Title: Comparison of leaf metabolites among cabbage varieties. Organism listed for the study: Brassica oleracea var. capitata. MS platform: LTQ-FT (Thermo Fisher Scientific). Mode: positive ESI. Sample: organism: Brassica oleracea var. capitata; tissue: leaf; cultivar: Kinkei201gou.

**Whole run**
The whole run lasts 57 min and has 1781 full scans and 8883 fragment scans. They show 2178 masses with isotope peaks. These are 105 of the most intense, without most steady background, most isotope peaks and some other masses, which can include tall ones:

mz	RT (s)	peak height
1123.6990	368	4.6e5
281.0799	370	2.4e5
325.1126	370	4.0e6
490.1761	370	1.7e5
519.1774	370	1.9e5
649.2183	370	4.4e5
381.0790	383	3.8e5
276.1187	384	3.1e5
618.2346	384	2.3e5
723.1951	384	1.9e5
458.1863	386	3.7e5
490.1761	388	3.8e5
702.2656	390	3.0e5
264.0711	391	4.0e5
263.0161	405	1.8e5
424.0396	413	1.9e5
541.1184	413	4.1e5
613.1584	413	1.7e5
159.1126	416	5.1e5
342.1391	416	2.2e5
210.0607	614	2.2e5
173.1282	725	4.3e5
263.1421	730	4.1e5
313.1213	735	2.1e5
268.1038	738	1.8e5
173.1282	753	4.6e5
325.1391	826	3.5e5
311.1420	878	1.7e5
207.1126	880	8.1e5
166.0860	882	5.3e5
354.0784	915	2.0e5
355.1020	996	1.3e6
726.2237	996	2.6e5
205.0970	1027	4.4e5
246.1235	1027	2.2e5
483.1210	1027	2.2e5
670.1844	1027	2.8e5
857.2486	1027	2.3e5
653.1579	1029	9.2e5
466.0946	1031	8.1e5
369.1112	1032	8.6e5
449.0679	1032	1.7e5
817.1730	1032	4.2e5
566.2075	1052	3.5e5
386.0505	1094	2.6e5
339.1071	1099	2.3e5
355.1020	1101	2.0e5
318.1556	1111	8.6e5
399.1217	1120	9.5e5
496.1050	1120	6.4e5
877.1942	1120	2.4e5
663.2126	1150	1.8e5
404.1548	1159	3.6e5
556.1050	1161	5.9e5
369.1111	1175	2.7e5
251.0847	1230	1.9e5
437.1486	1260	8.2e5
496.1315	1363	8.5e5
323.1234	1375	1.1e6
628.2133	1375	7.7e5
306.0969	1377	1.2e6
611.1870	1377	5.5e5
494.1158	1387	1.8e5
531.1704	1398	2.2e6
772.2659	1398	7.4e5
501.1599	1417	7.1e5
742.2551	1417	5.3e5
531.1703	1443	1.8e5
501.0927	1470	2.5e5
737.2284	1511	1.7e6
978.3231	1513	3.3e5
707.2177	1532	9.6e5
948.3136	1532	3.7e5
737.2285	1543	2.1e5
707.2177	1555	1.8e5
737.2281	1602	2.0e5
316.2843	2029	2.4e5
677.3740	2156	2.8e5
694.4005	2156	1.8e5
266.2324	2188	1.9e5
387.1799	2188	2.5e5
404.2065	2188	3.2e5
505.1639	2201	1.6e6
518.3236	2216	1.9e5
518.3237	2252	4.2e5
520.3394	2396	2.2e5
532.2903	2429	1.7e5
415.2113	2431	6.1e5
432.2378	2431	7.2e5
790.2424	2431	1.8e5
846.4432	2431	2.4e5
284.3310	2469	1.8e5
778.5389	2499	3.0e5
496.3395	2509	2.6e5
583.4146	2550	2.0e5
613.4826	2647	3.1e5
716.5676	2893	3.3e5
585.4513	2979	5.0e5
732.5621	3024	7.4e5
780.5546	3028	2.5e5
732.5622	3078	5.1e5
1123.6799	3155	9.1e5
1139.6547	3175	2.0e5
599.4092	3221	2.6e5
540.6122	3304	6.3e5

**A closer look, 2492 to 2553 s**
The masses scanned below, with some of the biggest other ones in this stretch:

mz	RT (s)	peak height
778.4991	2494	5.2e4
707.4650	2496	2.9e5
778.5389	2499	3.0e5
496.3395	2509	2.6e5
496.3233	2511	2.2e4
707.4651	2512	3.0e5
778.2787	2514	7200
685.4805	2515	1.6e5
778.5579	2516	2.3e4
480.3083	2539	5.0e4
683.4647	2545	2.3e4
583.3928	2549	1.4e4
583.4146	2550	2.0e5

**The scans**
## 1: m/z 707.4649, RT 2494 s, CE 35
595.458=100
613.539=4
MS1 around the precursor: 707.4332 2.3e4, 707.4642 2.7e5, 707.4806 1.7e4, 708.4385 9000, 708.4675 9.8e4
Best ion formula, uncertain: C38H69NaO8P+. This ion alone may not settle the call.

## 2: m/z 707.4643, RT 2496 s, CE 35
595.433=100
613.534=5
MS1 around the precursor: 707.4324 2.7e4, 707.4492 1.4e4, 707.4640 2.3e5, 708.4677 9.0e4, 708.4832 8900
Tentatively the lipid PA 35:3 (C38H69O8P, [M+Na]+). This ion alone may not settle the call. Confidence 0.55.

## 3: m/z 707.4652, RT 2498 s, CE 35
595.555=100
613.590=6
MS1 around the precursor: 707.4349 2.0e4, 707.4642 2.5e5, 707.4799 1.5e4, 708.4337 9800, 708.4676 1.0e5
Best ion formula, uncertain: C38H69NaO8P+. This ion alone may not settle the call. Much of the strong signal is not assigned to this ion.

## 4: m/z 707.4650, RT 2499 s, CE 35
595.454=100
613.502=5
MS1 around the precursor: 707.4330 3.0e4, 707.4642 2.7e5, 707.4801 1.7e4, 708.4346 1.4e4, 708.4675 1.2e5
Best ion formula, uncertain: C38H69NaO8P+. This ion alone may not settle the call.

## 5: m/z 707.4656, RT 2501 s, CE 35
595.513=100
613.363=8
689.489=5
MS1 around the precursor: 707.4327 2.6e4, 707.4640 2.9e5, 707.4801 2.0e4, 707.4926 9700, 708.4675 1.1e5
Best ion formula, uncertain: C38H69NaO8P+. This ion alone may not settle the call. Much of the strong signal is not assigned to this ion.

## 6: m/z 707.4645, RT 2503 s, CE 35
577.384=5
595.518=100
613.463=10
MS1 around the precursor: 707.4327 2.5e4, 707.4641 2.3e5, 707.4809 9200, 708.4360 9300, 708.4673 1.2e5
Best ion formula, uncertain: C38H69NaO8P+. This ion alone may not settle the call. Much of the strong signal is not assigned to this ion.

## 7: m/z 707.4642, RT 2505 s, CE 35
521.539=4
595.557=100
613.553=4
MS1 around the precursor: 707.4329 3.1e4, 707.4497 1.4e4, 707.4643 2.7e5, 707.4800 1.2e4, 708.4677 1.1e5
Best ion formula, uncertain: C38H69NaO8P+. This ion alone may not settle the call. Much of the strong signal is not assigned to this ion.

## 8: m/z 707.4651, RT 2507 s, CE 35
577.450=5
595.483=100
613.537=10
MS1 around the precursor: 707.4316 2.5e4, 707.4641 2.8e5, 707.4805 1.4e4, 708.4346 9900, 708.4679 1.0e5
Best ion formula, uncertain: C38H69NaO8P+. This ion alone may not settle the call.

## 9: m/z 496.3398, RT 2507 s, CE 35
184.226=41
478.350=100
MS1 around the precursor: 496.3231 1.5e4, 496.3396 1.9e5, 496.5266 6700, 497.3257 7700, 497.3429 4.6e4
Best ion formula, uncertain: C24H51NO7P+. This scan alone may not settle the call. Much of the strong signal is not assigned to this ion.

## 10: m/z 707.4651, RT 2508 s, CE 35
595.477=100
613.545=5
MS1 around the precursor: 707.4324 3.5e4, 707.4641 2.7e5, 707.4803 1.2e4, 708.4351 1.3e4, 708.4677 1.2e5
Best ion formula, uncertain: C38H69NaO8P+. This ion alone may not settle the call.

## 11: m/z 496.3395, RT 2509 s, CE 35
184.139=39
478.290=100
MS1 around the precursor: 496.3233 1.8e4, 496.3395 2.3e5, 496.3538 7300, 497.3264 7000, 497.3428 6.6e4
Best ion formula, uncertain: C24H51NO7P+. This scan alone may not settle the call. Much of the strong signal is not assigned to this ion.

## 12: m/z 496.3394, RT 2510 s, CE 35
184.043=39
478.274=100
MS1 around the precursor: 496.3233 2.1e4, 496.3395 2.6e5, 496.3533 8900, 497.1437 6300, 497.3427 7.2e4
Best ion formula, uncertain: C24H51NO7P+. This scan alone may not settle the call. Much of the strong signal is not assigned to this ion.

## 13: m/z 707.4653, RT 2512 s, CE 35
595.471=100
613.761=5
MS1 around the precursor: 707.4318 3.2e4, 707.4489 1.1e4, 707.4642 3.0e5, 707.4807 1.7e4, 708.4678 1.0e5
Best ion formula, uncertain: C38H69NaO8P+. This ion alone may not settle the call.

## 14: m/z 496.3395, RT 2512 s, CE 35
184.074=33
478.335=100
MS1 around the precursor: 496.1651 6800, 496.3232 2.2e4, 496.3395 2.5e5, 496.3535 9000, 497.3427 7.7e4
Best ion formula, uncertain: C24H51NO7P+.

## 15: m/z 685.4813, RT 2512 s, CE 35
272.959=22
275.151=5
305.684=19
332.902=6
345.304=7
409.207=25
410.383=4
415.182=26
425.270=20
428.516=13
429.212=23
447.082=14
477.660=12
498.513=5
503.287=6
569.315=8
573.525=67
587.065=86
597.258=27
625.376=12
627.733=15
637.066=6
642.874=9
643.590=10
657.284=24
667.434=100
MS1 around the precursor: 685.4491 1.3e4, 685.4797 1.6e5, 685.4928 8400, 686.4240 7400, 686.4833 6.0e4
Best ion formula, uncertain: C38H70O8P+. This scan alone may not settle the call. Much of the strong signal is not assigned to this ion.

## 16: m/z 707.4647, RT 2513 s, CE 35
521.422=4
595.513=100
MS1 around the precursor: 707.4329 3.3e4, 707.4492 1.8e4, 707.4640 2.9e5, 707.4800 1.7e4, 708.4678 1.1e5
Best ion formula, uncertain: C38H69NaO8P+. This ion alone may not settle the call. Much of the strong signal is not assigned to this ion.

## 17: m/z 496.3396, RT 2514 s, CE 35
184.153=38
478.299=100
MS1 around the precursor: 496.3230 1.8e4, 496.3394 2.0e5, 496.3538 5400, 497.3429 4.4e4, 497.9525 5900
Best ion formula, uncertain: C24H51NO7P+. This scan alone may not settle the call. Much of the strong signal is not assigned to this ion.

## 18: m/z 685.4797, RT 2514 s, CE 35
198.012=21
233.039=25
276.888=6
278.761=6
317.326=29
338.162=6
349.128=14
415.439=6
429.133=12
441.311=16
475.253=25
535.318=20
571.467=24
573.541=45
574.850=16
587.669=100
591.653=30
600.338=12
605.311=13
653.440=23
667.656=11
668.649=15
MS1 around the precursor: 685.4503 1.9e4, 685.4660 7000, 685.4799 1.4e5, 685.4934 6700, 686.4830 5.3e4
Best ion formula, uncertain: C38H70O8P+. This scan alone may not settle the call. Much of the strong signal is not assigned to this ion.

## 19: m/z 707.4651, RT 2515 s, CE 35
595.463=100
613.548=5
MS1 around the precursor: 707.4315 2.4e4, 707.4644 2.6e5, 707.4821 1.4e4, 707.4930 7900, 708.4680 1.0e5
Tentatively the lipid PA 35:3 (C38H69O8P, [M+Na]+). This ion alone may not settle the call. Confidence 0.52.

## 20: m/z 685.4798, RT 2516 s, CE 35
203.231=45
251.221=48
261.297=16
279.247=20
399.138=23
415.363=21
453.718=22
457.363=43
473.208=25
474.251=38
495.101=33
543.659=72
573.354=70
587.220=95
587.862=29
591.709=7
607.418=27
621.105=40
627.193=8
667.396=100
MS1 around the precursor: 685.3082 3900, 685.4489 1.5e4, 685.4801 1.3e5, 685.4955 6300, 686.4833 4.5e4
Best ion formula, uncertain: C38H70O8P+. This scan alone may not settle the call. Much of the strong signal is not assigned to this ion.

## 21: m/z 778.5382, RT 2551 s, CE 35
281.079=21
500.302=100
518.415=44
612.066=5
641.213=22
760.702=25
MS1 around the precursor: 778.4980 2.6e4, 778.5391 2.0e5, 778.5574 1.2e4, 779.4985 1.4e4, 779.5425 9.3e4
Best ion formula, uncertain: C44H77NO8P+.

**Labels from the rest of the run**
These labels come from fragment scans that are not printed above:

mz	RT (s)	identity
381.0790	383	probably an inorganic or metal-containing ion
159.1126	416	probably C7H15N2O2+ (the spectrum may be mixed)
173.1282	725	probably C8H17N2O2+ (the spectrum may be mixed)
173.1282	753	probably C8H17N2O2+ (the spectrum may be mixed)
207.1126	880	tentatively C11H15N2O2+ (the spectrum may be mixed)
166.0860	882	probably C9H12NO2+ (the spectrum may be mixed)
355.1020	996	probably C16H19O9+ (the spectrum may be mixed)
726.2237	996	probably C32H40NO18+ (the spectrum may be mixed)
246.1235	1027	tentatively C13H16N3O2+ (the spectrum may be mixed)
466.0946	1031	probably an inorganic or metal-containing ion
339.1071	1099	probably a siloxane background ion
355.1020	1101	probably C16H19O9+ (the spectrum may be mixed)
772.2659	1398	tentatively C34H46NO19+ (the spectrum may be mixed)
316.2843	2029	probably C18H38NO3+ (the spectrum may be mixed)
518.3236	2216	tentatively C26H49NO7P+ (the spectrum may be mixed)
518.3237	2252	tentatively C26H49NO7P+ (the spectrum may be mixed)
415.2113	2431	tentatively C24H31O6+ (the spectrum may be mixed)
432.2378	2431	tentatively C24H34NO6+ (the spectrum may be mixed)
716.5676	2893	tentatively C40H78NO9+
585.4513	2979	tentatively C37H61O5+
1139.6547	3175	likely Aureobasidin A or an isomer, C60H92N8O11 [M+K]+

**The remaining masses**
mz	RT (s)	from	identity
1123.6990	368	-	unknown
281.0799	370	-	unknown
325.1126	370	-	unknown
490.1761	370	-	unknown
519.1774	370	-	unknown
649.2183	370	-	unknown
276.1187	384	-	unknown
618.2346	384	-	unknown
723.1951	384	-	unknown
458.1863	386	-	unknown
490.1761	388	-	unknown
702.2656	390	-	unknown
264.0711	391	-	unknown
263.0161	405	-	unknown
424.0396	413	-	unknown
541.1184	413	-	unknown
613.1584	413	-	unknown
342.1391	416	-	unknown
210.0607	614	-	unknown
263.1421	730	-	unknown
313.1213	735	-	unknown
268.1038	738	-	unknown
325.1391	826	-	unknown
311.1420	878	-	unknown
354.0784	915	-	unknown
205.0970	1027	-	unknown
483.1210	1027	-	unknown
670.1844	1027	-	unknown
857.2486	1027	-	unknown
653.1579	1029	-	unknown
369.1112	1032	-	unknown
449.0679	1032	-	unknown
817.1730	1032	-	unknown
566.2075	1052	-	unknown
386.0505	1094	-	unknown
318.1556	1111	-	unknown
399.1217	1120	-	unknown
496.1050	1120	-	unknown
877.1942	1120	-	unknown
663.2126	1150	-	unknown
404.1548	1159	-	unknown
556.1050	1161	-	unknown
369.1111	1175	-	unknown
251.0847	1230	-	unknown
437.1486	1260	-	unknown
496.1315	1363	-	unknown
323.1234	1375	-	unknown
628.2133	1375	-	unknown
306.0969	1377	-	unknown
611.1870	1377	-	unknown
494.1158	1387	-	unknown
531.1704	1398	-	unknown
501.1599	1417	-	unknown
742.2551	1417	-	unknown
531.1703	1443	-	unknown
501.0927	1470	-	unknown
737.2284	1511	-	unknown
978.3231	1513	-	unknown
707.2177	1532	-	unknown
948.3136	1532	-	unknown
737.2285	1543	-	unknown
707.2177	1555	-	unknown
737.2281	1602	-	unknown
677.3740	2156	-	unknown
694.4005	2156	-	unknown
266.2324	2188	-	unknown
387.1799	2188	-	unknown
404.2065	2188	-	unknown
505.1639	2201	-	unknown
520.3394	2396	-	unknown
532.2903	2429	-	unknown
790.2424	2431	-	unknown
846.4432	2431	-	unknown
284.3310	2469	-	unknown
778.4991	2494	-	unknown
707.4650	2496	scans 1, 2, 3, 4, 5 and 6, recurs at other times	tentatively PA 35:3, C38H69O8P [M+Na]+ (perhaps background, or a peak's tail)
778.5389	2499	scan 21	tentatively C44H77NO8P+
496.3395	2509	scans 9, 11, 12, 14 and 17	tentatively C24H51NO7P+ (the spectrum may be mixed)
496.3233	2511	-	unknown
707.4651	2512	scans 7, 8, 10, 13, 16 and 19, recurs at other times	tentatively PA 35:3, C38H69O8P [M+Na]+ (perhaps background, or a peak's tail)
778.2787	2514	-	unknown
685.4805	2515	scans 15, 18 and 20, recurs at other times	tentatively C38H70O8P+ (the spectrum may be mixed) (perhaps background, or a peak's tail)
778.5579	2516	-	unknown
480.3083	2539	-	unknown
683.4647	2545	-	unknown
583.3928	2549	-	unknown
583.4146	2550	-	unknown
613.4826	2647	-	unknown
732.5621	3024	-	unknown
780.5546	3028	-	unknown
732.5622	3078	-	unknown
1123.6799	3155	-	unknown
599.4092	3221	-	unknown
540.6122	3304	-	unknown